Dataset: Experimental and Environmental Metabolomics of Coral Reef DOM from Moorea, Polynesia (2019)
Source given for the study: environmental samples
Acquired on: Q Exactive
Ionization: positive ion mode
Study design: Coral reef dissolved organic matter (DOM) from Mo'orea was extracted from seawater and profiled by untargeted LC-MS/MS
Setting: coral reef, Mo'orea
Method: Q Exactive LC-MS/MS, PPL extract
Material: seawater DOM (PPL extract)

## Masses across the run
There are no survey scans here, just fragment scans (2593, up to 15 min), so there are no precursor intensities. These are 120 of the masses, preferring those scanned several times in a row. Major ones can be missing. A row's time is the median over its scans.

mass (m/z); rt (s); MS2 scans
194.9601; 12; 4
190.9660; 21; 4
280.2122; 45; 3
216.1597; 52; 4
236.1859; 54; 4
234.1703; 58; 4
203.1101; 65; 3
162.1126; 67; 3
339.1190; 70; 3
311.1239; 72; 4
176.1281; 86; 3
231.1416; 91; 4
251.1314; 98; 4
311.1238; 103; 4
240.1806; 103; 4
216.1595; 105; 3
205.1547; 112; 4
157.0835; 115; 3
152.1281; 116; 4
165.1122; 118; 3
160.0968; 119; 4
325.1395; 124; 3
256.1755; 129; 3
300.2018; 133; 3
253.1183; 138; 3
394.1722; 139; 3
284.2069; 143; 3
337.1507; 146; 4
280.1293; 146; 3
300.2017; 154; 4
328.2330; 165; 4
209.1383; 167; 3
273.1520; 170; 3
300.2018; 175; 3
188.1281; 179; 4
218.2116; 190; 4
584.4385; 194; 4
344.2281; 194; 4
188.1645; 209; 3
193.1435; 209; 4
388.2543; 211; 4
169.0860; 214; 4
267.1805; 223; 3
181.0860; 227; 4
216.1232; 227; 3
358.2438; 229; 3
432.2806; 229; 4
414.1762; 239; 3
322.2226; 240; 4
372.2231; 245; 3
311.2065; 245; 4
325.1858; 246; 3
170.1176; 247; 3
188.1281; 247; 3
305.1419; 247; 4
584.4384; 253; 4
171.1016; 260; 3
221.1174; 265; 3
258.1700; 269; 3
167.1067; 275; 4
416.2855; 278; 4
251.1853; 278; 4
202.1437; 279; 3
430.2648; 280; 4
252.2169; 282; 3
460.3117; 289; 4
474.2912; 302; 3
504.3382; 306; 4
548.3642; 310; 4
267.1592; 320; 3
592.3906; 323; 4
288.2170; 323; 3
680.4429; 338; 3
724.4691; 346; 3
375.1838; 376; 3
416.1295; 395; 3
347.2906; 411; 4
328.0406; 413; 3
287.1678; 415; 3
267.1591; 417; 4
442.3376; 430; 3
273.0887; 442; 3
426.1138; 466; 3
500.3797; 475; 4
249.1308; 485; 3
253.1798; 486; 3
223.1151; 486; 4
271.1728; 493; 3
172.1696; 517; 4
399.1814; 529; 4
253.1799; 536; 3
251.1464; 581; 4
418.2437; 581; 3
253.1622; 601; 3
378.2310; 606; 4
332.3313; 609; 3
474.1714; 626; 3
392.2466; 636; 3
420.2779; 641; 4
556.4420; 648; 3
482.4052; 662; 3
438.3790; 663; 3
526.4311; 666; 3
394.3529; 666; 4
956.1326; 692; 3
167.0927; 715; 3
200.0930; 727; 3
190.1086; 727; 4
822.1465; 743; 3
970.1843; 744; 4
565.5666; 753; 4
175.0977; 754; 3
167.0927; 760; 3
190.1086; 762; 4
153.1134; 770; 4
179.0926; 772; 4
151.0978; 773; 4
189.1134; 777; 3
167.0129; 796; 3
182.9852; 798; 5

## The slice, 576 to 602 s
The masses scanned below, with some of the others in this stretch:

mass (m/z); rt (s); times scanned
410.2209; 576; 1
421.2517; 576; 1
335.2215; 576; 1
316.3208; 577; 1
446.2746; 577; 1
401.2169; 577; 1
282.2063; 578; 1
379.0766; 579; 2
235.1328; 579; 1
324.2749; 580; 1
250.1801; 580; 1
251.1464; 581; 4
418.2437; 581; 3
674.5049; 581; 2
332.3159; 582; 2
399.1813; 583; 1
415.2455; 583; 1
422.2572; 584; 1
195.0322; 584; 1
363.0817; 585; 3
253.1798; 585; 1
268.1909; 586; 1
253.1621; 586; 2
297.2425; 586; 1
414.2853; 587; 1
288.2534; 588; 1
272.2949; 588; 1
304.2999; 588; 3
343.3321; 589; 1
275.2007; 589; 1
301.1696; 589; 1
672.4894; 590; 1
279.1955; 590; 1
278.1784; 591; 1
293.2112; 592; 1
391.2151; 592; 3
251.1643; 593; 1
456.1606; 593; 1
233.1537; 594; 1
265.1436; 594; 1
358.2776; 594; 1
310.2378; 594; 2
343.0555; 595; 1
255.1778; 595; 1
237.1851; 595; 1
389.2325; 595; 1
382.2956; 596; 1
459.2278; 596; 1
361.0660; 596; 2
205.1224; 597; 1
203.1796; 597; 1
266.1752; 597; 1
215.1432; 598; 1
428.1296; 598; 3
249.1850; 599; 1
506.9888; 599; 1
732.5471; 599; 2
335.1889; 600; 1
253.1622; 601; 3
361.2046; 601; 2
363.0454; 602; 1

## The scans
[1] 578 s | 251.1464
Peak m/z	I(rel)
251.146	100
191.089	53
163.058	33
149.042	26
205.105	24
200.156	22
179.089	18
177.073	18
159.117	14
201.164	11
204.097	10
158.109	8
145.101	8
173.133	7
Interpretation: The ion is C15H23OS+. Confidence 0.91.
Annotated peaks:
  251.146 C15H23OS+ precursor
  205.105 C13H17S+
  204.097 C13H16S+•
  201.164 C15H21+
  200.156 C15H20+•
  191.089 C12H15S+
  179.089 C11H15S+
  177.073 C11H13S+
  173.133 C13H17+
  163.058 C10H11S+
  159.117 C12H15+
  158.109 C12H14+•
  149.042 C9H9S+
  145.101 C11H13+

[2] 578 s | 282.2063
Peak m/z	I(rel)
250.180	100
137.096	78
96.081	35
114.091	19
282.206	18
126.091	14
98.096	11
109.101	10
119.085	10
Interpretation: The ion is C16H28NO3+. Confidence 0.99.
Annotated peaks:
  282.206 C16H28NO3+ precursor
  250.180 C15H24NO2+
  137.096 C9H13O+
  126.091 C7H12NO+
  119.085 C9H11+
  114.091 C6H12NO+
  109.101 C8H13+
  98.096 C6H12N+
  96.081 C6H10N+

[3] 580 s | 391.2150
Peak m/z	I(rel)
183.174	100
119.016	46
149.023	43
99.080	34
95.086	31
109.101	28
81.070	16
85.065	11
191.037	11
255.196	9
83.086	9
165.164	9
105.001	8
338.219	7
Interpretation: Ranked ion formulas (unconfirmed): C19H35O6S+ 0.53. If right, neutral C19H34O6S, [M+H]+. If C19H35O6S+: assigned ions: 255.196 C15H27O3+, 191.037 C7H11O4S+, 183.174 C12H23O+, 165.164 C12H21+, 149.023 C8H5O3+, 119.016 C4H7O2S+, 109.101 C8H13+, 105.001 C3H5O2S+, 99.080 C6H11O+, 95.086 C7H11+, 85.065 C5H9O+, 83.086 C6H11+, 81.070 C6H9+.

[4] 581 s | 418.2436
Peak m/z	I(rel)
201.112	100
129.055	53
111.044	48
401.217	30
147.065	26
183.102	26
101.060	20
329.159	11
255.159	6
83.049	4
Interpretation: C20H32O8, [M+NH4]+: (AA-BD)2 cylic or an isomer (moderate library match). C1CCOC(=O)CCCCC(=O)OCCCCOC(=O)CCCCC(=O)OC1.
Annotated peaks:
  401.217 C20H33O8+
  255.159 C14H23O4+
  201.112 C10H17O4+
  183.102 C10H15O3+
  147.065 C6H11O4+
  129.055 C6H9O3+
  111.044 C6H7O2+
  101.060 C5H9O2+
  83.049 C5H7O+

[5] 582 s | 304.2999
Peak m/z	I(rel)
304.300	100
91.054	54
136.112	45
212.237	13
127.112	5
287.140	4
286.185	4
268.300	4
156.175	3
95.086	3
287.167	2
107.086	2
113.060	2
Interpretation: Likely formula C21H38N ([M]+, ion C21H38N+). Confidence 0.86. Class: Benzene and substituted derivatives.
Annotated peaks:
  304.300 C21H38N+ precursor
  212.237 C14H30N+
  156.175 C10H22N+
  136.112 C9H14N+
  107.086 C8H11+
  95.086 C7H11+
  91.054 C7H7+

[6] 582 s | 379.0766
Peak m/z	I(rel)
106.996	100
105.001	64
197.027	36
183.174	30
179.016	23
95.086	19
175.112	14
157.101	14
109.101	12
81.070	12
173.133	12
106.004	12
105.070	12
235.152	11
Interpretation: Small ions: 173.133 C13H17+, 157.101 C12H13+, 109.101 C8H13+, 105.070 C8H9+, 95.086 C7H11+, 81.070 C6H9+.

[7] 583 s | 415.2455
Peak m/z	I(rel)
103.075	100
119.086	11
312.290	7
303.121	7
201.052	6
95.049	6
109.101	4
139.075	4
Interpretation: Likely bis(2-butoxyethyl) 2-(3-hydroxybutoxy)ethyl phosphate, CCCCOCCOP(=O)(OCCOCCCC)OCCOCCC(C)O or a close isomer (C18H39O8P, [M+H]+). Confidence 0.71. Class: Organic phosphoric acids and derivatives. A better scan would help confirm this.
Annotated peaks:
  303.121 C10H24O8P+
  201.052 C5H14O6P+
  139.075 C8H11O2+
  119.086 C9H11+
  109.101 C8H13+
  103.075 C5H11O2+
  95.049 C6H7O+

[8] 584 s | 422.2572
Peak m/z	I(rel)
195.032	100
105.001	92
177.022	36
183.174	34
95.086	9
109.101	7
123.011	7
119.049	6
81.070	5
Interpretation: Ranked ion formulas (unconfirmed): C20H40NO6S+ 0.86. If C20H40NO6S+: fragment formulas: 195.032 C6H11O5S+, 183.174 C12H23O+, 177.022 C6H9O4S+, 123.011 C3H7O3S+, 119.049 C8H7O+, 109.101 C8H13+, 105.001 C3H5O2S+, 95.086 C7H11+, 81.070 C6H9+.

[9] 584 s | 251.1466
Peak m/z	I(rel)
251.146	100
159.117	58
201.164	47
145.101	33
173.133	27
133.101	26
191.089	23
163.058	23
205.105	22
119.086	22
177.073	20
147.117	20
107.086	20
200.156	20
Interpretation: Ion formula probably C15H23OS+. Confidence 0.66.
Annotated peaks:
  251.146 C15H23OS+ precursor
  205.105 C13H17S+
  201.164 C15H21+
  200.156 C15H20+•
  191.089 C12H15S+
  177.073 C11H13S+
  173.133 C13H17+
  163.058 C10H11S+
  159.117 C12H15+
  147.117 C11H15+
  145.101 C11H13+
  133.101 C10H13+
  119.086 C9H11+
  107.086 C8H11+

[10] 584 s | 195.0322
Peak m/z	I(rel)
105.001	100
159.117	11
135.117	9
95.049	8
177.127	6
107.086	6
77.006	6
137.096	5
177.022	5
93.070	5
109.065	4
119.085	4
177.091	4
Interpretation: Likely formula C6H10O5S ([M+H]+, ion C6H11O5S+). Confidence 0.77.
Annotated peaks:
  177.022 C6H9O4S+
  105.001 C3H5O2S+
  95.049 C6H7O+
  77.006 C2H5OS+

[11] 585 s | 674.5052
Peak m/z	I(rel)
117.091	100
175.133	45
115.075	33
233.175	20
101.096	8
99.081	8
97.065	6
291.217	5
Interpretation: Likely PPG (11), CC(O)COC(C)COC(C)COC(C)COC(C)COC(C)COC(C)COC(C)COC(C)COC(C)COC(C)CO (C33H68O12, [M+NH4]+). Confidence 0.71. Class: Organooxygen compounds.
Annotated peaks:
  291.217 C15H31O5+
  233.175 C12H25O4+
  175.133 C9H19O3+
  117.091 C6H13O2+
  115.075 C6H11O2+
  101.096 C6H13O+
  99.081 C6H11O+
  97.065 C6H9O+
Structure candidates for C33H68O12 [M+NH4]+, most likely first:
  PPG (11), CC(O)COC(C)COC(C)COC(C)COC(C)COC(C)COC(C)COC(C)COC(C)COC(C)COC(C)CO, p=71%
  not listed, p=29%

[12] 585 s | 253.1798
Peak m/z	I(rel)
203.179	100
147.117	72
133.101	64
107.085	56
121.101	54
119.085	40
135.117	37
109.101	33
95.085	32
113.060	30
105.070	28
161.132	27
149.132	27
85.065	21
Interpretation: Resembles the [M+H]+ spectrum of b-Caryophyllene oxide (C=C1CCC2OC2(C)CCC2C1CC2(C)C, m/z 221.1900); the precursor differs by +O2. That gives C15H24O3 ([M+H]+). Probably two more oxygens; the site is not known. The formula is firmer than the structure.
Annotated peaks:
  161.132 C12H17+
  149.132 C11H17+
  147.117 C11H15+
  135.117 C10H15+
  133.101 C10H13+
  121.101 C9H13+
  119.085 C9H11+
  113.060 C6H9O2+
  109.101 C8H13+
  107.085 C8H11+
  105.070 C8H9+
  95.085 C7H11+
  85.065 C5H9O+

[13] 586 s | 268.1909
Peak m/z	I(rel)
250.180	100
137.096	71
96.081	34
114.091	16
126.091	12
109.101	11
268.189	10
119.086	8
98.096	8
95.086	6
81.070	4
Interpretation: The ion is C15H26NO3+. Confidence 1.00.
Annotated peaks:
  268.189 C15H26NO3+ precursor
  250.180 C15H24NO2+
  137.096 C9H13O+
  126.091 C7H12NO+
  119.086 C9H11+
  114.091 C6H12NO+
  109.101 C8H13+
  98.096 C6H12N+
  96.081 C6H10N+
  95.086 C7H11+
  81.070 C6H9+
Structure candidates for C15H25NO3 [M+H]+, most likely first:
  2-[1-[(2-oxoazepan-1-yl)methyl]cyclohexyl]acetic acid, O=C(O)CC1(CN2CCCCCC2=O)CCCCC1, p=25%
  not listed, p=75%

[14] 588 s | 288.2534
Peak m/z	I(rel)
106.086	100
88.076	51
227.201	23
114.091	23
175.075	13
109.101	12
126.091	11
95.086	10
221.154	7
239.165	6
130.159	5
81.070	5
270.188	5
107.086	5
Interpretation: Tentatively Lauryl diethanolamide, CCCCCCCCCCCC(=O)N(CCO)CCO or a related isomer (C16H33NO3, [M+H]+). Confidence 0.62.
Annotated peaks:
  227.201 C14H27O2+
  130.159 C8H20N+
  126.091 C7H12NO+
  114.091 C6H12NO+
  109.101 C8H13+
  107.086 C8H11+
  106.086 C4H12NO2+
  95.086 C7H11+
  88.076 C4H10NO+
  81.070 C6H9+

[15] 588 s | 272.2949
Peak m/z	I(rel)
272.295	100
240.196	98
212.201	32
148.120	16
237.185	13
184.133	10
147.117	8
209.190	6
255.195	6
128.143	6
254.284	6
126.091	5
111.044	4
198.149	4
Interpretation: The ion is C17H38NO+. A better scan would help confirm this. Much of the strong signal is not assigned to this ion.

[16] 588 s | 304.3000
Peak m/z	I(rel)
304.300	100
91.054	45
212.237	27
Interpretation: Benzododecinium, CCCCCCCCCCCC[N+](C)(C)Cc1ccccc1 or a close isomer (C21H38N, [M]+). Confidence 0.97. Class: Benzene and substituted derivatives.
Annotated peaks:
  304.300 C21H38N+ precursor
  212.237 C14H30N+
  91.054 C7H7+

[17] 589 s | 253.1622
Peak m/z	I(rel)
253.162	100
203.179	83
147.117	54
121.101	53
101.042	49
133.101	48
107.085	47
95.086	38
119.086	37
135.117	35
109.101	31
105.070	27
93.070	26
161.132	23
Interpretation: Ion formula probably C15H25OS+. Confidence 0.75.
Annotated peaks:
  253.162 C15H25OS+ precursor
  203.179 C15H23+
  161.132 C12H17+
  147.117 C11H15+
  135.117 C10H15+
  133.101 C10H13+
  121.101 C9H13+
  119.086 C9H11+
  109.101 C8H13+
  107.085 C8H11+
  105.070 C8H9+
  101.042 C5H9S+
  95.086 C7H11+
  93.070 C7H9+

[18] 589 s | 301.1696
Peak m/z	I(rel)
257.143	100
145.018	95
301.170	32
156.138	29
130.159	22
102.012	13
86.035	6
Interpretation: Ranked ion formulas (unconfirmed): C13H25N4O2S+ 0.43. Small ions: 156.138 C9H18NO+, 130.159 C8H20N+.

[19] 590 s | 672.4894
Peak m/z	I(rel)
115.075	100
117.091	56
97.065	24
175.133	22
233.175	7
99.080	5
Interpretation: Likely formula C33H66O12 ([M+NH4]+, ion C33H70NO12+). Confidence 0.85.
Annotated peaks:
  233.175 C12H25O4+
  175.133 C9H19O3+
  117.091 C6H13O2+
  115.075 C6H11O2+
  99.080 C6H11O+
  97.065 C6H9O+
Structure candidates for C33H66O12 [M+NH4]+, most likely first:
  CC(O)COC(C)COC(C)COC(C)COC(C)COC(C)COC(C)COC(C)COC(C)COC(C)COCC1CO1 (in silico), p=13%
  not listed, p=87%

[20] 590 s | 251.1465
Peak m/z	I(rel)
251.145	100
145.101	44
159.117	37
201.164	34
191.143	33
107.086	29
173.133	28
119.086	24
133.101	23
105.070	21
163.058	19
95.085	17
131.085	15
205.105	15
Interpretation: Ion formula probably C15H23OS+. Confidence 0.81.
Annotated peaks:
  251.145 C15H23OS+ precursor
  205.105 C13H17S+
  201.164 C15H21+
  191.143 C13H19O+
  173.133 C13H17+
  163.058 C10H11S+
  159.117 C12H15+
  145.101 C11H13+
  133.101 C10H13+
  131.085 C10H11+
  119.086 C9H11+
  107.086 C8H11+
  105.070 C8H9+
  95.085 C7H11+

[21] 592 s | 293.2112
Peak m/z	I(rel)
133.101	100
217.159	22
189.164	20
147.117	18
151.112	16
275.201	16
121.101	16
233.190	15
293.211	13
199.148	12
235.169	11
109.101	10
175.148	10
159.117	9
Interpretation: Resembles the [M+H-H2O]+ spectrum of 5-hydroxyculmorin (CC1(C)C(O)CCC2(C)C3C(O)CC2(C)C(O)C31, m/z 237.1849); the precursor differs by +C3H4O. Ion formula C18H29O3+. The scaffold is a hypothesis.
Annotated peaks:
  293.211 C18H29O3+ precursor
  275.201 C18H27O2+
  233.190 C16H25O+
  217.159 C15H21O+
  175.148 C13H19+
  159.117 C12H15+
  151.112 C10H15O+
  147.117 C11H15+
  133.101 C10H13+
  121.101 C9H13+
  109.101 C8H13+

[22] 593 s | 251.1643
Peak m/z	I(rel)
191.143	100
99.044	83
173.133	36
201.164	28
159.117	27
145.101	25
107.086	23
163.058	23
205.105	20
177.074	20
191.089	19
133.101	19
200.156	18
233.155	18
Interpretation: Likely formula C15H22O3 ([M+H]+, ion C15H23O3+). Confidence 0.83.
Annotated peaks:
  233.155 C15H21O2+
  191.143 C13H19O+
  173.133 C13H17+
  159.117 C12H15+
  145.101 C11H13+
  133.101 C10H13+
  107.086 C8H11+
  99.044 C5H7O2+

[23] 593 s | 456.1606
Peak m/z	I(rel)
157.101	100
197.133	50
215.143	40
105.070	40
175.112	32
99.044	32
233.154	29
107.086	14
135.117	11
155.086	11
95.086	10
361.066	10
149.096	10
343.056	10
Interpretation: Ranked ion formulas (unconfirmed): C28H23FNO4+ 0.16; C19H26N3O10+ 0.14. Small ions: 157.101 C12H13+, 155.086 C12H11+, 149.096 C10H13O+, 135.117 C10H15+, 107.086 C8H11+, 105.070 C8H9+, 99.044 C5H7O2+, 95.086 C7H11+.

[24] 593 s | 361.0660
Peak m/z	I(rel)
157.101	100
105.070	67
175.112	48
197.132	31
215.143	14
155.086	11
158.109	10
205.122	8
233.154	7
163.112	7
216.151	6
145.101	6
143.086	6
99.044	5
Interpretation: Ranked ion formulas (unconfirmed): C16H18BrN4O+ 0.40; C19H18ClO3S+ 0.08. Small ions: 157.101 C12H13+, 155.086 C12H11+, 145.101 C11H13+, 143.086 C11H11+, 105.070 C8H9+, 99.044 C5H7O2+.

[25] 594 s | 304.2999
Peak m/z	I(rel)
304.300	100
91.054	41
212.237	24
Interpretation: The ion is C21H38N+. Confidence 1.00. Class: Benzene and substituted derivatives.
Annotated peaks:
  304.300 C21H38N+ precursor
  212.237 C14H30N+
  91.054 C7H7+

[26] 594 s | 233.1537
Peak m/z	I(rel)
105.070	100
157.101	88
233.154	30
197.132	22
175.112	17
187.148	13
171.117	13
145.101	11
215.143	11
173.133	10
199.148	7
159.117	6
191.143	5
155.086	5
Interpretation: The ion is C15H21O2+. Confidence 1.00.
Annotated peaks:
  233.154 C15H21O2+ precursor
  215.143 C15H19O+
  197.132 C15H17+
  191.143 C13H19O+
  187.148 C14H19+
  175.112 C12H15O+
  173.133 C13H17+
  171.117 C13H15+
  159.117 C12H15+
  157.101 C12H13+
  155.086 C12H11+
  145.101 C11H13+
  105.070 C8H9+

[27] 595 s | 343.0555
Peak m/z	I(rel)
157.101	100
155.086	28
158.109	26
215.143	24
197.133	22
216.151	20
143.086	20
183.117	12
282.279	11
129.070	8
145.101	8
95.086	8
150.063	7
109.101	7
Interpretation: Ranked ion formulas (unconfirmed): C19H16ClO2S+ 0.44. Small ions: 129.070 C10H9+, 109.101 C8H13+, 95.086 C7H11+.

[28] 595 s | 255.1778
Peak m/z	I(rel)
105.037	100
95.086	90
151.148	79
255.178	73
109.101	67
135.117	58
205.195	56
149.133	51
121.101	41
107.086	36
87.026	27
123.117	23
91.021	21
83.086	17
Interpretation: Ion formula probably C15H27OS+. Confidence 0.76.
Annotated peaks:
  255.178 C15H27OS+ precursor
  205.195 C15H25+
  151.148 C11H19+
  149.133 C11H17+
  135.117 C10H15+
  123.117 C9H15+
  121.101 C9H13+
  109.101 C8H13+
  107.086 C8H11+
  105.037 C4H9OS+
  95.086 C7H11+
  91.021 C3H7OS+
  87.026 C4H7S+
  83.086 C6H11+

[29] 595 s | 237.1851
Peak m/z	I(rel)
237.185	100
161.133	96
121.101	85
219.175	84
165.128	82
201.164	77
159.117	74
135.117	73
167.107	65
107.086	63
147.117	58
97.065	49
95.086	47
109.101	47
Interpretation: The ion is C15H25O2+. Confidence 1.00.
Annotated peaks:
  237.185 C15H25O2+ precursor
  219.175 C15H23O+
  201.164 C15H21+
  167.107 C10H15O2+
  165.128 C11H17O+
  161.133 C12H17+
  159.117 C12H15+
  147.117 C11H15+
  135.117 C10H15+
  121.101 C9H13+
  109.101 C8H13+
  107.086 C8H11+
  97.065 C6H9O+
  95.086 C7H11+

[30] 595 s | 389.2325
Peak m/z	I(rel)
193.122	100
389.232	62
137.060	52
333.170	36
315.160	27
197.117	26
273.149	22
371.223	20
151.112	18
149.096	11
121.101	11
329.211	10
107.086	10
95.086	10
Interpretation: The ion is C23H33O5+. Confidence 0.99.
Annotated peaks:
  389.232 C23H33O5+ precursor
  371.223 C23H31O4+
  333.170 C19H25O5+
  329.211 C21H29O3+
  315.160 C19H23O4+
  273.149 C17H21O3+
  197.117 C11H17O3+
  193.122 C12H17O2+
  151.112 C10H15O+
  149.096 C10H13O+
  137.060 C8H9O2+
  121.101 C9H13+
  107.086 C8H11+
  95.086 C7H11+

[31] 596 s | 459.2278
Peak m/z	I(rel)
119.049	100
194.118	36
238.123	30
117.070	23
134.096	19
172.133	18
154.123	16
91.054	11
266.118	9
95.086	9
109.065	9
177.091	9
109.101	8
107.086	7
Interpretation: Likely formula C28H30N2O4 ([M+H]+, ion C28H31N2O4+). Confidence 1.00. Class: Carboxylic acids and derivatives.
Annotated peaks:
  266.118 C17H16NO2+
  238.123 C16H16NO+
  194.118 C11H16NO2+
  177.091 C11H13O2+
  172.133 C9H18NO2+
  154.123 C9H16NO+
  134.096 C9H12N+
  119.049 C8H7O+
  117.070 C9H9+
  109.101 C8H13+
  109.065 C7H9O+
  107.086 C8H11+
  95.086 C7H11+
  91.054 C7H7+

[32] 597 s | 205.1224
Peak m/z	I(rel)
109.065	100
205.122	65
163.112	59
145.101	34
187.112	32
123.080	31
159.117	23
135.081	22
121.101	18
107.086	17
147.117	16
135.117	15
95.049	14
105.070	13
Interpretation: The ion is C13H17O2+. Confidence 1.00.
Annotated peaks:
  205.122 C13H17O2+ precursor
  187.112 C13H15O+
  163.112 C11H15O+
  159.117 C12H15+
  147.117 C11H15+
  145.101 C11H13+
  135.117 C10H15+
  135.081 C9H11O+
  123.080 C8H11O+
  121.101 C9H13+
  109.065 C7H9O+
  107.086 C8H11+
  105.070 C8H9+
  95.049 C6H7O+

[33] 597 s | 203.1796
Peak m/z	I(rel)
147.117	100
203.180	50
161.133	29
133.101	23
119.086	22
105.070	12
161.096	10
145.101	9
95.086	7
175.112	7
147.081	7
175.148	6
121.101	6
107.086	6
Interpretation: The ion is C15H23+. Confidence 1.00.
Annotated peaks:
  203.180 C15H23+ precursor
  175.148 C13H19+
  161.133 C12H17+
  147.117 C11H15+
  145.101 C11H13+
  133.101 C10H13+
  121.101 C9H13+
  119.086 C9H11+
  107.086 C8H11+
  105.070 C8H9+
  95.086 C7H11+

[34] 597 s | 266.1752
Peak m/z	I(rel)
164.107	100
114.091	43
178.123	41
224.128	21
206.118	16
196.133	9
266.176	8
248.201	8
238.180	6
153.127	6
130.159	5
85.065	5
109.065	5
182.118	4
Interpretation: The ion is C15H24NO3+. Confidence 0.99.
Annotated peaks:
  266.176 C15H24NO3+ precursor
  238.180 C14H24NO2+
  224.128 C12H18NO3+
  206.118 C12H16NO2+
  196.133 C11H18NO2+
  182.118 C10H16NO2+
  178.123 C11H16NO+
  164.107 C10H14NO+
  153.127 C10H17O+
  130.159 C8H20N+
  114.091 C6H12NO+
  109.065 C7H9O+
  85.065 C5H9O+

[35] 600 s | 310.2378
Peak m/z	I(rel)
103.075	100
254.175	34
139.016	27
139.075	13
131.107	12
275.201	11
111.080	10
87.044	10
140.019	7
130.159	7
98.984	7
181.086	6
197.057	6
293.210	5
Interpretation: The ion is C18H32NO3+. Confidence 0.91.
Annotated peaks:
  275.201 C18H27O2+
  254.175 C14H24NO3+
  181.086 C10H13O3+
  139.075 C8H11O2+
  131.107 C7H15O2+
  130.159 C8H20N+
  111.080 C7H11O+
  103.075 C5H11O2+
  87.044 C4H7O2+

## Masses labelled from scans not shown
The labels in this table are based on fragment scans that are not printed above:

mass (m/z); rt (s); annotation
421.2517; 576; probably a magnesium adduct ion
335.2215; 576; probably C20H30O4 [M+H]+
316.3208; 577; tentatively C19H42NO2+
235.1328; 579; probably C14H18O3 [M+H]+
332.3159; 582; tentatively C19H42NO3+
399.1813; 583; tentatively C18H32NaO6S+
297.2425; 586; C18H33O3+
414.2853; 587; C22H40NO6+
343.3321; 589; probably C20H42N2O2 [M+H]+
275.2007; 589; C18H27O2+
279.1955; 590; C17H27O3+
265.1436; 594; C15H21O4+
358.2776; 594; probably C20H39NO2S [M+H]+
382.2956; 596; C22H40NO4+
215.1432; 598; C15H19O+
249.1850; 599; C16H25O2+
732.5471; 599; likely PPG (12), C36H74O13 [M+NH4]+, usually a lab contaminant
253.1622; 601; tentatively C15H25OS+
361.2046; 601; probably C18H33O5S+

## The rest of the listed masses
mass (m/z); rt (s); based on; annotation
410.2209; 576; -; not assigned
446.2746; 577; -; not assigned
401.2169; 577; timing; probably [M+H]+ of the molecule that gives 418.2437 (tentatively (AA-BD)2 cylic or an isomer), usually a lab contaminant
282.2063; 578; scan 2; C16H28NO3+
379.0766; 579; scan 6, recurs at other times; not assigned (perhaps background, or a peak's tail)
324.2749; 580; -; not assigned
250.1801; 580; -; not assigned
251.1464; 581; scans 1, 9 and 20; C15H23OS+
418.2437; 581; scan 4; tentatively (AA-BD)2 cylic or an isomer, C20H32O8 [M+NH4]+, usually a lab contaminant
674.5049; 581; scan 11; likely PPG (11), C33H68O12 [M+NH4]+, usually a lab contaminant
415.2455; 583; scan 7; likely bis(2-butoxyethyl) 2-(3-hydroxybutoxy)ethyl phosphate or an isomer, C18H39O8P [M+H]+, usually a lab contaminant
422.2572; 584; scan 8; not assigned
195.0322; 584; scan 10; probably C6H10O5S [M+H]+
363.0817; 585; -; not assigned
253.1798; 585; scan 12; probably C15H24O3 [M+H]+
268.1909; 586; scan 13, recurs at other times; C15H26NO3+ (perhaps background, or a peak's tail)
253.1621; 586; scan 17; tentatively C15H25OS+
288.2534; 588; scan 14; tentatively Lauryl diethanolamide or an isomer, C16H33NO3 [M+H]+, usually a lab contaminant
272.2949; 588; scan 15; probably C17H38NO+ (the spectrum may be mixed)
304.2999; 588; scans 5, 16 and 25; Benzododecinium or an isomer, C21H38N [M]+, usually a lab contaminant
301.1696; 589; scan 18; not assigned
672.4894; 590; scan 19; probably C33H66O12 [M+NH4]+
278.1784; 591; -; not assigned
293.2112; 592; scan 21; C18H29O3+
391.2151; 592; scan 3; not assigned
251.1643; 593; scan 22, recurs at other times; probably C15H22O3 [M+H]+ (perhaps background, or a peak's tail)
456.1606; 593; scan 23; not assigned
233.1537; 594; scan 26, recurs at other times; C15H21O2+ (perhaps background, or a peak's tail)
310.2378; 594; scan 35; C18H32NO3+
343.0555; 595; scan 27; not assigned
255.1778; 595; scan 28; tentatively C15H27OS+
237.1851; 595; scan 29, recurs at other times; C15H25O2+ (perhaps background, or a peak's tail)
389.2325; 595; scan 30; C23H33O5+
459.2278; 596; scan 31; probably C28H30N2O4 [M+H]+
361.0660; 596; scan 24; not assigned
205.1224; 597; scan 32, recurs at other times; C13H17O2+ (perhaps background, or a peak's tail)
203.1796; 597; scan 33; C15H23+
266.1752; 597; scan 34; C15H24NO3+
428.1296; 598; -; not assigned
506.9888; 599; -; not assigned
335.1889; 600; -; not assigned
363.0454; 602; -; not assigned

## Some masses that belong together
- At 581 s, 2 masses probably come from one molecule, tentatively (AA-BD)2 cylic or an isomer (C20H32O8), usually a lab contaminant: 418.2437 [M+NH4]+ and 401.2169 [M+H]+.